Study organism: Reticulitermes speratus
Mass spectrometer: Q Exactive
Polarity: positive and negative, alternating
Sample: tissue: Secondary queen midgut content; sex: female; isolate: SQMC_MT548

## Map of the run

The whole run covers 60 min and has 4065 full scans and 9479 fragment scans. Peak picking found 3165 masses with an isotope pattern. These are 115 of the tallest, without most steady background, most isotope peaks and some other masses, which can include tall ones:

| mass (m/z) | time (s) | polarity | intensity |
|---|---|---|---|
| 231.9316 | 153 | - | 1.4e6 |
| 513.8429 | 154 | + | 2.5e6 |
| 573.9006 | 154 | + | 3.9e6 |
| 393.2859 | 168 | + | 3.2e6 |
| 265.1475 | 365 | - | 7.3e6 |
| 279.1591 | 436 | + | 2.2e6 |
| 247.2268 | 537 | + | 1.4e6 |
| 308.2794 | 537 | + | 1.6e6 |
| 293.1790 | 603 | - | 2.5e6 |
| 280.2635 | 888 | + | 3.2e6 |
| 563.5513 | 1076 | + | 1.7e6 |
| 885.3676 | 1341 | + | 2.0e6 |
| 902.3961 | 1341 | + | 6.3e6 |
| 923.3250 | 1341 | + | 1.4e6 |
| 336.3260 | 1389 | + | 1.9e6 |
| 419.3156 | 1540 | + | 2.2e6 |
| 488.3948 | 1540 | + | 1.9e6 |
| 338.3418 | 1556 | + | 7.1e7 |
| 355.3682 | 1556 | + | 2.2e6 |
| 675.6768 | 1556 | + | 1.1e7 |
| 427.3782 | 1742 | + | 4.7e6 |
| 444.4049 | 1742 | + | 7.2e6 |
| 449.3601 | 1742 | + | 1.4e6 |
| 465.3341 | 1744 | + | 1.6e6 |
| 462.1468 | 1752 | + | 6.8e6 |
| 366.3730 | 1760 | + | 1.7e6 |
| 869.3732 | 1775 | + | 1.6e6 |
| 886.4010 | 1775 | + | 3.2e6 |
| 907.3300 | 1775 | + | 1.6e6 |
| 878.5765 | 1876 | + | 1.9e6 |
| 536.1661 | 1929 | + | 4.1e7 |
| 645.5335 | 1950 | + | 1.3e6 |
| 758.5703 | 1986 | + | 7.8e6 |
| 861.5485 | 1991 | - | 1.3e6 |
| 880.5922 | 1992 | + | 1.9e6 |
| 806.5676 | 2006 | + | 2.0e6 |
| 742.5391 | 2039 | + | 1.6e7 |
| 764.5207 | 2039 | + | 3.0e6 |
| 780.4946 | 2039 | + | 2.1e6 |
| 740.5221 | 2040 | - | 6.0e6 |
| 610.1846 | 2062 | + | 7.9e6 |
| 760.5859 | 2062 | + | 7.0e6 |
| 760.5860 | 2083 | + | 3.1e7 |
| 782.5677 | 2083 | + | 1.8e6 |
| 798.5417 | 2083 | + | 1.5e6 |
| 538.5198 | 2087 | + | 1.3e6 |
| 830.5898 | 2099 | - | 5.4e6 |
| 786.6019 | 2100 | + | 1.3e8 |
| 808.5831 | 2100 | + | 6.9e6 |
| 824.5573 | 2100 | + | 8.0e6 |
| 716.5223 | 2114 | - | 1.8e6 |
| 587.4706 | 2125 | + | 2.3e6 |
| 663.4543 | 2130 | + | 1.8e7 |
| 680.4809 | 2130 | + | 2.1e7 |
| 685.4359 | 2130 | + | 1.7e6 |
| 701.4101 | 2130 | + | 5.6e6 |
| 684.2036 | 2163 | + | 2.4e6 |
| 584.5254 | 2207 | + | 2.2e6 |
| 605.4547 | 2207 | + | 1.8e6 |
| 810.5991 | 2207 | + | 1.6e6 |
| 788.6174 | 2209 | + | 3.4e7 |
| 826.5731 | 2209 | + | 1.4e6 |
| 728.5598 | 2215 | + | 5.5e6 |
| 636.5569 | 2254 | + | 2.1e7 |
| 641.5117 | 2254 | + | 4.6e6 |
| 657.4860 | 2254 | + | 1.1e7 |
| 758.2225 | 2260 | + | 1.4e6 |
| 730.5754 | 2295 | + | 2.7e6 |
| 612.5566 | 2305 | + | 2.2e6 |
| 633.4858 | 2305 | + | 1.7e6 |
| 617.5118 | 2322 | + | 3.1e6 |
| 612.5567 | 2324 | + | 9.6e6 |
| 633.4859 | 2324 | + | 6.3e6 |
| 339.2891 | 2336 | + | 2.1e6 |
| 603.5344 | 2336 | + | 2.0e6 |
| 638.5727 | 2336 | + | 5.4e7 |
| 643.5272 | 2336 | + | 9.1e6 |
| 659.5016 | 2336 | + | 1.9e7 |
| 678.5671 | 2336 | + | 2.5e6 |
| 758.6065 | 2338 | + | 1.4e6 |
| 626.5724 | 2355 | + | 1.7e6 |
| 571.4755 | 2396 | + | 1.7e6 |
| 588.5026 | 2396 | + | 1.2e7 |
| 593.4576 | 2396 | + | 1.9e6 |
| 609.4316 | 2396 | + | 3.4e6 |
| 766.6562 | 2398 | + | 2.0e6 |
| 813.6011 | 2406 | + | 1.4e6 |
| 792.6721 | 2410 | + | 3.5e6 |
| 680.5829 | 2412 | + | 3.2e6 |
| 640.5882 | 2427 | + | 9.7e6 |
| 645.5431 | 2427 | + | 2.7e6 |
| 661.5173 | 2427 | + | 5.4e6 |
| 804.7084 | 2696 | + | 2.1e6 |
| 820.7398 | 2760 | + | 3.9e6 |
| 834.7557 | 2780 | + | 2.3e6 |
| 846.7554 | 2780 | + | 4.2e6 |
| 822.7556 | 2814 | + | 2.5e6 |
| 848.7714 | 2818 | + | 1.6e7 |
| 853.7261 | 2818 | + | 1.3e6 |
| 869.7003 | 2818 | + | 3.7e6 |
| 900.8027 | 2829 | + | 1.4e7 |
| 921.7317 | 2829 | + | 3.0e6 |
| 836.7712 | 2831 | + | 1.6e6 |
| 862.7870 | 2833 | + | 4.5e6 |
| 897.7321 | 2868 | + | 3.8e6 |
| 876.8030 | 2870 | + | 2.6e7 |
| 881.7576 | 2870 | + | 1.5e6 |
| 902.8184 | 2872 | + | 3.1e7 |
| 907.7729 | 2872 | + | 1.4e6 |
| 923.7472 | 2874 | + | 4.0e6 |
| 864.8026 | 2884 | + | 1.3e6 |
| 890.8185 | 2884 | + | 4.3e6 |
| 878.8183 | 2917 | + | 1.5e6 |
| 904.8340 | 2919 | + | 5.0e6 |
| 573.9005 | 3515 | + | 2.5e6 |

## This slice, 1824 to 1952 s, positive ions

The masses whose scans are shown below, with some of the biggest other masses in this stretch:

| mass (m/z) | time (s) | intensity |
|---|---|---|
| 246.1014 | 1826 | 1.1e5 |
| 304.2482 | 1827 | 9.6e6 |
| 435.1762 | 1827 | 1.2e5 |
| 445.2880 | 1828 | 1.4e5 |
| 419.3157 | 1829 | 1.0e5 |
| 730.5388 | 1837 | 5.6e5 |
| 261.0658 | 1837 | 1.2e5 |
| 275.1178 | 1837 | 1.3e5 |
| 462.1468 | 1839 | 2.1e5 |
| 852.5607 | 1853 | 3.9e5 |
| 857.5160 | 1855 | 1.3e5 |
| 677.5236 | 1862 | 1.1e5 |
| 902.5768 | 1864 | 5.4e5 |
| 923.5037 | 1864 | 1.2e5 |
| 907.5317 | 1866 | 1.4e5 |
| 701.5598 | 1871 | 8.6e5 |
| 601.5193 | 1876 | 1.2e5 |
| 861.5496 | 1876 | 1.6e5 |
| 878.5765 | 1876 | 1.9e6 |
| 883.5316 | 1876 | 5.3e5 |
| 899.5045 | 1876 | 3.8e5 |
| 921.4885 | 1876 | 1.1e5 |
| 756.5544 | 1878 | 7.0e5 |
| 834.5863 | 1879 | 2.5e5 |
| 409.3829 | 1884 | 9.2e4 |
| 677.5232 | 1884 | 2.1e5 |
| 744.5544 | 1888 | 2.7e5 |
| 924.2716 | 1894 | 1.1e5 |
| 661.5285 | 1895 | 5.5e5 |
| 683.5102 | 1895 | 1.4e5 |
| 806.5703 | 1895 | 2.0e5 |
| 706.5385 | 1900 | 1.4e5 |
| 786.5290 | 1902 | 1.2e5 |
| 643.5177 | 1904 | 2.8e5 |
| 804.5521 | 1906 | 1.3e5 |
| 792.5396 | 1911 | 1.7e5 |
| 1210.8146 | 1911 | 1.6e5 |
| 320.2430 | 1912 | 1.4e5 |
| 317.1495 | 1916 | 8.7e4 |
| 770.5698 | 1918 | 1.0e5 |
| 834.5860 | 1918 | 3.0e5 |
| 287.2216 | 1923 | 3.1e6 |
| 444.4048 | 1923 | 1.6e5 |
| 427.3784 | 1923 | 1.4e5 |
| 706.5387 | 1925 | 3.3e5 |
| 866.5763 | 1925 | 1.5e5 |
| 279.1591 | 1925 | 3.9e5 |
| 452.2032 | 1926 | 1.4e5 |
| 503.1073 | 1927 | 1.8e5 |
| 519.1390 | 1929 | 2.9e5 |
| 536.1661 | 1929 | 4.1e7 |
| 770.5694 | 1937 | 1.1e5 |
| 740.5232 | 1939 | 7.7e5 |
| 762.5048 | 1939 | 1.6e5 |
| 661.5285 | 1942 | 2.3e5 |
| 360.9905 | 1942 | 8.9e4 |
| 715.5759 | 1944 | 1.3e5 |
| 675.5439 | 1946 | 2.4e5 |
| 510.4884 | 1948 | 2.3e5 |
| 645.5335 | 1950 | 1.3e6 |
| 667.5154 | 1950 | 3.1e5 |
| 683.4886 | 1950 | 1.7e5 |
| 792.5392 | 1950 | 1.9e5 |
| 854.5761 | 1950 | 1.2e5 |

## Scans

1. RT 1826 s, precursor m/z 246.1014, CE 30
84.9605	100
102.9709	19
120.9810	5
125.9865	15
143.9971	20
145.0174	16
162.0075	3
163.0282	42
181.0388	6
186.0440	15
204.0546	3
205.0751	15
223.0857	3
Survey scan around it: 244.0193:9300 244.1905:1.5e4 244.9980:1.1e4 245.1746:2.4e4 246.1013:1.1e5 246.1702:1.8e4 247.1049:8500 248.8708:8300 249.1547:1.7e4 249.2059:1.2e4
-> Likely calcium adduct ion: CaC9H20NO4+. Confidence 0.85.

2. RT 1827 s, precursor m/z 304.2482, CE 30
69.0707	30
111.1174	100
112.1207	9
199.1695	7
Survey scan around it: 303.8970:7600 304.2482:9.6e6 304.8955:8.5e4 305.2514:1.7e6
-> Likely 2,2,4-Trimethyl-1,3-pentadienol diisobutyrate, CC(C)C(=O)OCC(C)(C)C(OC(=O)C(C)C)C(C)C (C16H30O4, [M+NH4]+). Confidence 0.87. Likely class: Carboxylic acids and derivatives.
Possible structures for C16H30O4 [M+NH4]+ (probability): 2,2,4-Trimethyl-1,3-pentadienol diisobutyrate, CC(C)C(=O)OCC(C)(C)C(OC(=O)C(C)C)C(C)C: 0.87 | (3-butanoyloxy-2,2,4-trimethylpentyl) butanoate, CCCC(=O)OCC(C)(C)C(OC(=O)CCC)C(C)C: 0.04 | not listed: 0.09
Assigned peaks: 199.1695 C12H23O2+ | 111.1174 C8H15+ | 69.0707 C5H9+

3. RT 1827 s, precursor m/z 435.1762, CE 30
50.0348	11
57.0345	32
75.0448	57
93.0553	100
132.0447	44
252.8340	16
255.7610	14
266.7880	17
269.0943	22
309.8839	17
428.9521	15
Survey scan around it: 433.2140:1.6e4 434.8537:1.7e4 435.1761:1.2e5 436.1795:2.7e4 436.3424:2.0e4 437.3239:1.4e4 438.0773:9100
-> Tentative composition C21H27N2O8+. Another ion of the same compound would help confirm this. Confidence 0.84.
Assigned peaks: 132.0447 C8H6NO+ | 93.0553 C3H9O3+ | 75.0448 C3H7O2+ | 57.0345 C3H5O+

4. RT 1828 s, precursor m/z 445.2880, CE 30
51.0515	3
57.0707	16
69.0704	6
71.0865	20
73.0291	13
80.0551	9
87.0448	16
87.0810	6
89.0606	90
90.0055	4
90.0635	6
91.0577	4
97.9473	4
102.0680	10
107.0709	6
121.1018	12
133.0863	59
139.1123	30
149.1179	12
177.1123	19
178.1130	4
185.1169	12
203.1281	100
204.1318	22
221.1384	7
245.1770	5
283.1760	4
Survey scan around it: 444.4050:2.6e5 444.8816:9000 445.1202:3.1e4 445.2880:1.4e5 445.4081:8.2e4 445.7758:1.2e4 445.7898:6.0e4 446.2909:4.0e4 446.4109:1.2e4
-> Formula: undetermined. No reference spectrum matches. The spectrum may be mixed.

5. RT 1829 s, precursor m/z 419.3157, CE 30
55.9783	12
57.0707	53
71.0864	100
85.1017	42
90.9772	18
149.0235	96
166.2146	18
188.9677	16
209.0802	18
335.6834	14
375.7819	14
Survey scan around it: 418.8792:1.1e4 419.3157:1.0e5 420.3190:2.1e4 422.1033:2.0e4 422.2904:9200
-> C26H43O4+; most likely C26H42O4 as [M+H]+. No structure assigned. Confidence 0.94. Likely class: Benzene and substituted derivatives.
Assigned peaks: 149.0235 C8H5O3+ | 85.1017 C6H13+ | 71.0864 C5H11+ | 57.0707 C4H9+

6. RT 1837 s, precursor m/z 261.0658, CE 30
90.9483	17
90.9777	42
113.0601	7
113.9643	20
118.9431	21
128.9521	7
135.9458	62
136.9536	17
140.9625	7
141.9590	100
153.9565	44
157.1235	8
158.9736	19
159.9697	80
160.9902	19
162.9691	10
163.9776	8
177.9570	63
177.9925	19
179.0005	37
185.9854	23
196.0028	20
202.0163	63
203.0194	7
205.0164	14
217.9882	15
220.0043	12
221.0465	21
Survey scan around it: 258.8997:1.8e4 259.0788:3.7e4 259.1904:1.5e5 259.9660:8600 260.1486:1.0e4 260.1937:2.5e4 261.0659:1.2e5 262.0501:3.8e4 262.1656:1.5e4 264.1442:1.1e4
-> Likely iron adduct ion: FeC9H19NO4+. Confidence 0.83.

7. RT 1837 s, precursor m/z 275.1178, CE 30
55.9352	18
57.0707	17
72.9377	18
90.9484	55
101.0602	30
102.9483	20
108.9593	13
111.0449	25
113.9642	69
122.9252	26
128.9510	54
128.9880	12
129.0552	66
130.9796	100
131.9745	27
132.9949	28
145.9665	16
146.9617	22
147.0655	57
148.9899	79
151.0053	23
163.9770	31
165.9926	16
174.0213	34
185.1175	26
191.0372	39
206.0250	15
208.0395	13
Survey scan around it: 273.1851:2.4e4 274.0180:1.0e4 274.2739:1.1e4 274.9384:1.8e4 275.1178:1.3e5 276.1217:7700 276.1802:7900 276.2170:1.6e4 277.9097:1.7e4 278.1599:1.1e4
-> Likely iron adduct ion: FeC11H25NO3+. Confidence 0.91.

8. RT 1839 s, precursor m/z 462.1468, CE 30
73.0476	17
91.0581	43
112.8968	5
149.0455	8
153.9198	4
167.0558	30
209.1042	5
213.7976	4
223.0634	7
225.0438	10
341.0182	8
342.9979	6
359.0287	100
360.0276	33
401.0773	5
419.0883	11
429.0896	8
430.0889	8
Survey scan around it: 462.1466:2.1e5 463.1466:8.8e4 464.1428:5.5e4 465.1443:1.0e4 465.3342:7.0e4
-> Likely siloxane background ion. Confidence 0.95.

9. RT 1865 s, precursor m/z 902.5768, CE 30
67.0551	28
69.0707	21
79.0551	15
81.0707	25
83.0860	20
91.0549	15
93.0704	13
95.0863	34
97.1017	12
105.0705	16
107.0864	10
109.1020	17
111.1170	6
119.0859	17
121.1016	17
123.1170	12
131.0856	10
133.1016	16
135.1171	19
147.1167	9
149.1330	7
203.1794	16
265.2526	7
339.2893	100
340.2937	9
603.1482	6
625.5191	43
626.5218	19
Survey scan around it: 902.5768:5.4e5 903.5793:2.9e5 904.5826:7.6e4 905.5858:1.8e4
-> PI 38:5, C47H81O13P, [M+NH4]+; phosphatidylinositol by its class-specific fragments. Sum composition; the individual chains are not resolved.
Assigned peaks: 339.2893 C21H39O3+ | 265.2526 C18H33O+ | 203.1794 C15H23+ | 149.1330 C11H17+ | 147.1167 C11H15+ | 135.1171 C10H15+ | 133.1016 C10H13+ | 131.0856 C10H11+ | 123.1170 C9H15+ | 121.1016 C9H13+ | 119.0859 C9H11+ | 111.1170 C8H15+ | 109.1020 C8H13+ | 107.0864 C8H11+ | 105.0705 C8H9+ | 97.1017 C7H13+ | 95.0863 C7H11+ | 93.0704 C7H9+ | 91.0549 C7H7+ | 83.0860 C6H11+ | 81.0707 C6H9+ | 79.0551 C6H7+ | 69.0707 C5H9+ | 67.0551 C5H7+

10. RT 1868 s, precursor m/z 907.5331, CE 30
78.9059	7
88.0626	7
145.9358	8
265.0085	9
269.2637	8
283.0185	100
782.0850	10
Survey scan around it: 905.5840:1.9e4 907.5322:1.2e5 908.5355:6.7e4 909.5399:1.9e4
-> Elutes with scan 9, and the two masses fit one molecule, C47H81O13P, as [M+NH4]+ there and [M+Na]+ here. So this ion is probably C47H81NaO13P+.

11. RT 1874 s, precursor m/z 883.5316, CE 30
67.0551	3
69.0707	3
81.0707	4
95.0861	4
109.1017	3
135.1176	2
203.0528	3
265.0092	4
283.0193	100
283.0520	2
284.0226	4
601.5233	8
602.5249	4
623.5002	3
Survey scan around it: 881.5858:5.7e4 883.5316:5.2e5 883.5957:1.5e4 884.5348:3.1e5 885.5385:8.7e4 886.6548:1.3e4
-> [M+Na]+ of PI 36:3, C45H81O13P. Confidence 0.95.
Assigned peaks: 283.0193 C6H13NaO9P+ | 265.0092 C6H11NaO8P+ | 81.0707 C6H9+

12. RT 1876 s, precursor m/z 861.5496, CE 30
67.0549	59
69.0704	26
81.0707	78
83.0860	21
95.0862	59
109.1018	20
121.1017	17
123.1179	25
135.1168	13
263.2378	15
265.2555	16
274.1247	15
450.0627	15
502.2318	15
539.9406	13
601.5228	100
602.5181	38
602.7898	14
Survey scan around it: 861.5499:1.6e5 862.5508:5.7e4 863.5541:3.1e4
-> Appears at about the same time as scan 11, and together they fit one molecule, C45H81O13P, as [M+Na]+ there and [M+H]+ here. So this ion is probably C45H82O13P+.
Assigned peaks: 263.2378 C18H31O+ | 135.1168 C10H15+ | 123.1179 C9H15+ | 121.1017 C9H13+ | 109.1018 C8H13+ | 95.0862 C7H11+ | 83.0860 C6H11+ | 81.0707 C6H9+ | 69.0704 C5H9+ | 67.0549 C5H7+

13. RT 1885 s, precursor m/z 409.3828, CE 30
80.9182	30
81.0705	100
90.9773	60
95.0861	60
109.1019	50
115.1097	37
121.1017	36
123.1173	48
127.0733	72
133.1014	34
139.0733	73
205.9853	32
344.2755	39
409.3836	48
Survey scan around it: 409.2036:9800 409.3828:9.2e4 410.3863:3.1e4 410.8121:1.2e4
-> Tentative composition C30H49+.

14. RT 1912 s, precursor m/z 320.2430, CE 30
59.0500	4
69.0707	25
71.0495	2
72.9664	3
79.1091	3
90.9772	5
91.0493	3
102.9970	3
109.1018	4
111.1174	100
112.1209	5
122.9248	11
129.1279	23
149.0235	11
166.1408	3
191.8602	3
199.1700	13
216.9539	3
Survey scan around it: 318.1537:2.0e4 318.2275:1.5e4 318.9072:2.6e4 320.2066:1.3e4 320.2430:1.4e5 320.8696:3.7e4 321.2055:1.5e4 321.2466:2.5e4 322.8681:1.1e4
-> C16H34NO5+; most likely C16H30O5 as [M+NH4]+. No structure assigned. Confidence 0.94.
Assigned peaks: 199.1700 C12H23O2+ | 129.1279 C8H17O+ | 111.1174 C8H15+ | 69.0707 C5H9+ | 59.0500 C3H7O+

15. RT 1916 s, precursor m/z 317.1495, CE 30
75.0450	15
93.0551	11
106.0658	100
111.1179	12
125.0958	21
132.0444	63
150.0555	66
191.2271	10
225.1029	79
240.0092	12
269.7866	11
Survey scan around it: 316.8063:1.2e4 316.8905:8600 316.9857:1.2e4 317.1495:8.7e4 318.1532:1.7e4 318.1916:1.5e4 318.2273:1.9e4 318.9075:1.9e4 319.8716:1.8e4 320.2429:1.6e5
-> C17H21N2O4+; most likely C17H20N2O4 as [M+H]+. No structure assigned. Confidence 0.72.
Possible structures for C17H20N2O4 [M+H]+ (probability): Nc1ccc(Cc2ccc(NC(=O)OCC(O)CO)cc2)cc1 (in silico): 0.18 | not listed: 0.82
Assigned peaks: 225.1029 C14H13N2O+ (C3H8O3 lost) | 150.0555 C8H8NO2+ | 132.0444 C8H6NO+ | 125.0958 C8H13O+ | 111.1179 C8H15+ | 106.0658 C7H8N+ | 93.0551 C3H9O3+ | 75.0450 C3H7O2+

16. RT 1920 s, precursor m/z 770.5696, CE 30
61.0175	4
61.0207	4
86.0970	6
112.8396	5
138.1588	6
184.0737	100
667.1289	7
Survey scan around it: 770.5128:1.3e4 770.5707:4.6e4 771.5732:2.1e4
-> The ion is C43H81NO8P+. Confidence 0.96. Likely class: Glycerophospholipids.
Assigned peaks: 184.0737 C5H15NO4P+ | 86.0970 C5H12N+

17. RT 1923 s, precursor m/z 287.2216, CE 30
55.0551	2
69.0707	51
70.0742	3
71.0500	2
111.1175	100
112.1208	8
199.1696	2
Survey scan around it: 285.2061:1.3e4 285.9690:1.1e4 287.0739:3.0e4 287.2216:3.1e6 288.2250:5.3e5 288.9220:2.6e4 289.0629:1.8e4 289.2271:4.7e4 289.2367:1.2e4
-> Putatively 2,2,4-Trimethyl-1,3-pentadienol diisobutyrate (C16H30O4, [M+H]+): CC(C)C(=O)OCC(C)(C)C(OC(=O)C(C)C)C(C)C. Belongs to Organic acids and derivatives / Carboxylic acids and derivatives.
Assigned peaks: 111.1175 C8H15+ | 71.0500 C4H7O+ | 69.0707 C5H9+ | 55.0551 C4H7+

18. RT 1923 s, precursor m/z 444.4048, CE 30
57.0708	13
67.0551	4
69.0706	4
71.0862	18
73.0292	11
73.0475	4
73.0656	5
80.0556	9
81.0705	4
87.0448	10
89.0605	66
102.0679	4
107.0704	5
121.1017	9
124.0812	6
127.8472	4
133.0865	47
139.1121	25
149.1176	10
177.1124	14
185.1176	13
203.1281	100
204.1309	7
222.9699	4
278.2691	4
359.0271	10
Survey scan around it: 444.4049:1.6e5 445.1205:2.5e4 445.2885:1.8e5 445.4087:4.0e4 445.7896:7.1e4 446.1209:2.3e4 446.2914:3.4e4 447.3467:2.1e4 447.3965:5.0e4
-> C26H54NO4+; most likely C26H50O4 as [M+NH4]+. No structure assigned. Confidence 0.99. Likely class: Fatty Acyls.
Possible structures for C26H50O4 [M+NH4]+ (probability): Dioctyl sebacate, CCCCCCCCOC(=O)CCCCCCCCC(=O)OCCCCCCCC: 0.25 | bis (2ethylhexyl) sebacate, CCCCC(CC)COC(=O)CCCCCCCCC(=O)OCC(CC)CCCC: 0.11 | bis(6-methylheptyl) decanedioate, CC(C)CCCCCOC(=O)CCCCCCCCC(=O)OCCCCCC(C)C: 0.07 | not listed: 0.57
Assigned peaks: 203.1281 C10H19O4+ | 185.1176 C10H17O3+ | 149.1176 C7H17O3+ | 139.1121 C9H15O+ | 121.1017 C9H13+ | 107.0704 C4H11O3+ | 87.0448 C4H7O2+ | 73.0656 C4H9O+ | 73.0292 C3H5O2+ | 71.0862 C5H11+ | 69.0706 C5H9+ | 57.0708 C4H9+

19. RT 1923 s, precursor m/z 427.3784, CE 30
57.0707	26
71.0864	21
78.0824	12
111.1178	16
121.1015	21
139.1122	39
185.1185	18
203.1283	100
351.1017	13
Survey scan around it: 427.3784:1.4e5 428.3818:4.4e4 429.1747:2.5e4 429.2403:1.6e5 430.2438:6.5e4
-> C26H51O4+; most likely C26H50O4 as [M+H]+. No structure assigned. Confidence 0.98. Likely class: Fatty Acyls.
Assigned peaks: 203.1283 C10H19O4+ | 185.1185 C10H17O3+ | 139.1122 C9H15O+ | 121.1015 C9H13+ | 111.1178 C8H15+ | 71.0864 C5H11+ | 57.0707 C4H9+

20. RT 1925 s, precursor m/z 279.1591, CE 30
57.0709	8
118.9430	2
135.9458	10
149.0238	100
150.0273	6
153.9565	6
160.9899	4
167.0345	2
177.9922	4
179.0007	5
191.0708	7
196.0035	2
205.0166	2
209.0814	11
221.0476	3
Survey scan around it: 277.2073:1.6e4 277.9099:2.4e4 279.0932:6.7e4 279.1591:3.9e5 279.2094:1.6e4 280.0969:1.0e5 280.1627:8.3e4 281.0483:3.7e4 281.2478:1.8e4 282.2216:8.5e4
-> C16H23O4+; most likely C16H22O4 as [M+H]+. No structure assigned. Confidence 1.00. Likely class: Benzene and substituted derivatives.
Assigned peaks: 209.0814 C11H13O4+ (C5H10 lost) | 191.0708 C11H11O3+ (C5H12O lost) | 149.0238 C8H5O3+ | 57.0709 C4H9+

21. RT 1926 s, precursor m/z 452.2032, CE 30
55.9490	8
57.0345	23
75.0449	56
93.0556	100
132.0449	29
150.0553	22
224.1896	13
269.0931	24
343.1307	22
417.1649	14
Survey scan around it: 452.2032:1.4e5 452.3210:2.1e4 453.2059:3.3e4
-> C21H30N3O8+; most likely C21H26N2O8 as [M+NH4]+. No structure assigned. Confidence 0.94. Likely class: Benzene and substituted derivatives.
Possible structures for C21H26N2O8 [M+NH4]+ (probability): O=C(Nc1ccc(Cc2ccc(NC(=O)OCC(O)CO)cc2)cc1)OCC(O)CO (in silico): 0.21 | O=C(Nc1ccc(Cc2ccc(NC(=O)OC(CO)CO)cc2)cc1)OC(CO)CO: 0.06 | not listed: 0.73
Assigned peaks: 343.1307 C18H19N2O5+ | 150.0553 C8H8NO2+ | 132.0449 C8H6NO+ | 93.0556 C3H9O3+ | 75.0449 C3H7O2+ | 57.0345 C3H5O+

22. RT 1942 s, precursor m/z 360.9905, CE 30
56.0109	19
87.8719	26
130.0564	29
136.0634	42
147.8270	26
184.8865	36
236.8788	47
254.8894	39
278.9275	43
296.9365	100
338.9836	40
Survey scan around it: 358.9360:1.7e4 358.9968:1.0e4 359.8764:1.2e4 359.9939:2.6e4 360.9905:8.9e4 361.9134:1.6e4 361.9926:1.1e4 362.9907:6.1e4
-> Likely inorganic or metal-containing ion. Confidence 0.65.

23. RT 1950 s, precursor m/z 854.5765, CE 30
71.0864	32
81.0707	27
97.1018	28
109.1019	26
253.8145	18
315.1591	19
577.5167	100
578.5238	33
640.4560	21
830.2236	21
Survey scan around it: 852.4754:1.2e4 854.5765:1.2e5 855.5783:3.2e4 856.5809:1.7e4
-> The ion is C43H85NO13P+. This scan alone may not settle the call.

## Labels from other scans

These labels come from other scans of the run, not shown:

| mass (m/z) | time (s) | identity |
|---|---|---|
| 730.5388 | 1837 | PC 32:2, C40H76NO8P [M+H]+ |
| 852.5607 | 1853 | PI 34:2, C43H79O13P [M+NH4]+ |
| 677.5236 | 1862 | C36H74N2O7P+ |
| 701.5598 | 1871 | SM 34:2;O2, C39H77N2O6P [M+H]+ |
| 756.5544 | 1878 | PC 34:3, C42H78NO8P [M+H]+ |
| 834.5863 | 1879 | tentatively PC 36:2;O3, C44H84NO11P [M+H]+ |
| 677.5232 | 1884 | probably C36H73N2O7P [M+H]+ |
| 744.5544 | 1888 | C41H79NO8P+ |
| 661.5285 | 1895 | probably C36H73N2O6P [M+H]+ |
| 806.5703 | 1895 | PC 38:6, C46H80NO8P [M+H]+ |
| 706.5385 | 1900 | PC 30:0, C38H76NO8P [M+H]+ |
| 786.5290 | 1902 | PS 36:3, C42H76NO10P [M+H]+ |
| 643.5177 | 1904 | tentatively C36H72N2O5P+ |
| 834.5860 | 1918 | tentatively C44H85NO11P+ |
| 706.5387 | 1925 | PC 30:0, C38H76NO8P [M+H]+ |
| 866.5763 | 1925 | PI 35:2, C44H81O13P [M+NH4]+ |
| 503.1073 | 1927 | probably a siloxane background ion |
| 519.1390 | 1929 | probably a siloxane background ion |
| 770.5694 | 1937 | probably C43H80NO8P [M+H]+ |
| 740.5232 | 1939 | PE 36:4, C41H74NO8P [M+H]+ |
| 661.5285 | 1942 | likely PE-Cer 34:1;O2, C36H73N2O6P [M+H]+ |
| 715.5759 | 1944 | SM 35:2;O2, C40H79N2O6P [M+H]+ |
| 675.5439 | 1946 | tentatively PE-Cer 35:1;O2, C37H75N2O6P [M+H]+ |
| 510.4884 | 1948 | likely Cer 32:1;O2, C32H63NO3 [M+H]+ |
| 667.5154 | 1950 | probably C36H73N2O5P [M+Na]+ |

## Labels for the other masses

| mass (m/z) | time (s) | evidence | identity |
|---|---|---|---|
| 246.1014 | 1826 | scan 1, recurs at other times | probably a calcium adduct ion (perhaps background, or a peak's tail) |
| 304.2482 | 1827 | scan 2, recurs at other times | likely 2,2,4-Trimethyl-1,3-pentadienol diisobutyrate, C16H30O4 [M+NH4]+, usually a lab contaminant (perhaps background, or a peak's tail) |
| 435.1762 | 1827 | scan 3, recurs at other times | tentatively C21H27N2O8+ (perhaps background, or a peak's tail) |
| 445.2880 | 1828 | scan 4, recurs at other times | unknown (perhaps background, or a peak's tail) |
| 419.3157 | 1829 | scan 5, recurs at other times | probably C26H42O4 [M+H]+ (perhaps background, or a peak's tail) |
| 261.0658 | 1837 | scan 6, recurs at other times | probably an iron adduct ion (perhaps background, or a peak's tail) |
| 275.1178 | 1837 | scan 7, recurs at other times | probably an iron adduct ion (perhaps background, or a peak's tail) |
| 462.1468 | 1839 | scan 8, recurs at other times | probably a siloxane background ion (perhaps background, or a peak's tail) |
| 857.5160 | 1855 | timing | probably [M+Na]+ of the molecule that gives 852.5607 (PI 34:2) |
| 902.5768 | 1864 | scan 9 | PI 38:5, C47H81O13P [M+NH4]+ |
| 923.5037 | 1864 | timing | probably [M+K]+ of the molecule that gives 902.5768 (PI 38:5) |
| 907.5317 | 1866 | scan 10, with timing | probably [M+Na]+ of the molecule that gives 902.5768 (PI 38:5) |
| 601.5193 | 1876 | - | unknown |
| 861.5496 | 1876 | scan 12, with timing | probably [M+H]+ of the molecule that gives 883.5316 (PI 36:3) |
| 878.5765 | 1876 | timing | probably [M+NH4]+ of the molecule that gives 883.5316 (PI 36:3) |
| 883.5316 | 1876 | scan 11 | PI 36:3, C45H81O13P [M+Na]+ |
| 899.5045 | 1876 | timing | probably [M+K]+ of the molecule that gives 883.5316 (PI 36:3) |
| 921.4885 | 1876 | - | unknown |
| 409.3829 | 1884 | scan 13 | tentatively C30H49+ |
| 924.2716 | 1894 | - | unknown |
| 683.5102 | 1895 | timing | probably [M+Na]+ of the molecule that gives 661.5285 (C36H73N2O6P) |
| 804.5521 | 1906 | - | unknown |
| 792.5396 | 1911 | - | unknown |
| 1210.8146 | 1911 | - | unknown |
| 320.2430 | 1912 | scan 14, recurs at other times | probably C16H30O5 [M+NH4]+ (perhaps background, or a peak's tail) |
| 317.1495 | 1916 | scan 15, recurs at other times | probably C17H20N2O4 [M+H]+ (perhaps background, or a peak's tail) |
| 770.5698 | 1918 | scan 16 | C43H81NO8P+ |
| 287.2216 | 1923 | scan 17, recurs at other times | putatively 2,2,4-Trimethyl-1,3-pentadienol diisobutyrate, C16H30O4 [M+H]+, usually a lab contaminant (perhaps background, or a peak's tail) |
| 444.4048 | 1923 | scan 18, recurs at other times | probably C26H50O4 [M+NH4]+ (perhaps background, or a peak's tail) |
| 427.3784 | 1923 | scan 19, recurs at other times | probably C26H50O4 [M+H]+ (perhaps background, or a peak's tail) |
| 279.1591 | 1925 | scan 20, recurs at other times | probably C16H22O4 [M+H]+ (perhaps background, or a peak's tail) |
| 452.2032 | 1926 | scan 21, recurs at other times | probably C21H26N2O8 [M+NH4]+ (perhaps background, or a peak's tail) |
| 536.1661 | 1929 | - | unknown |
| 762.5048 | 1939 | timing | probably [M+Na]+ of the molecule that gives 740.5232 (PE 36:4) |
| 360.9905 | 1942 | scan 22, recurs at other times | probably an inorganic or metal-containing ion (perhaps background, or a peak's tail) |
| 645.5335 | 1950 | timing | probably [M+H]+ of the molecule that gives 667.5154 (C36H73N2O5P) |
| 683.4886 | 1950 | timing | probably [M+K]+ of the molecule that gives 667.5154 (C36H73N2O5P) |
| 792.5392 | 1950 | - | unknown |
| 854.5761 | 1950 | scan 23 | probably C43H85NO13P+ |

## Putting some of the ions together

- At 1853 s, 2 masses probably come from one molecule, PI 34:2 (C43H79O13P): 852.5607 [M+NH4]+ and 857.5160 [M+Na]+.
- At 1864 s, 3 masses probably come from one molecule, PI 38:5 (C47H81O13P): 902.5768 [M+NH4]+, 907.5317 [M+Na]+ and 923.5037 [M+K]+.
- At 1876 s, 4 masses probably come from one molecule, PI 36:3 (C45H81O13P): 883.5316 [M+Na]+, 861.5496 [M+H]+, 878.5765 [M+NH4]+ and 899.5045 [M+K]+.
- At 1895 s, 2 masses probably come from one molecule, C36H73N2O6P: 661.5285 [M+H]+ and 683.5102 [M+Na]+.
- At 1939 s, 2 masses probably come from one molecule, PE 36:4 (C41H74NO8P): 740.5232 [M+H]+ and 762.5048 [M+Na]+.
- At 1950 s, 3 masses probably come from one molecule, C36H73N2O5P: 667.5154 [M+Na]+, 645.5335 [M+H]+ and 683.4886 [M+K]+.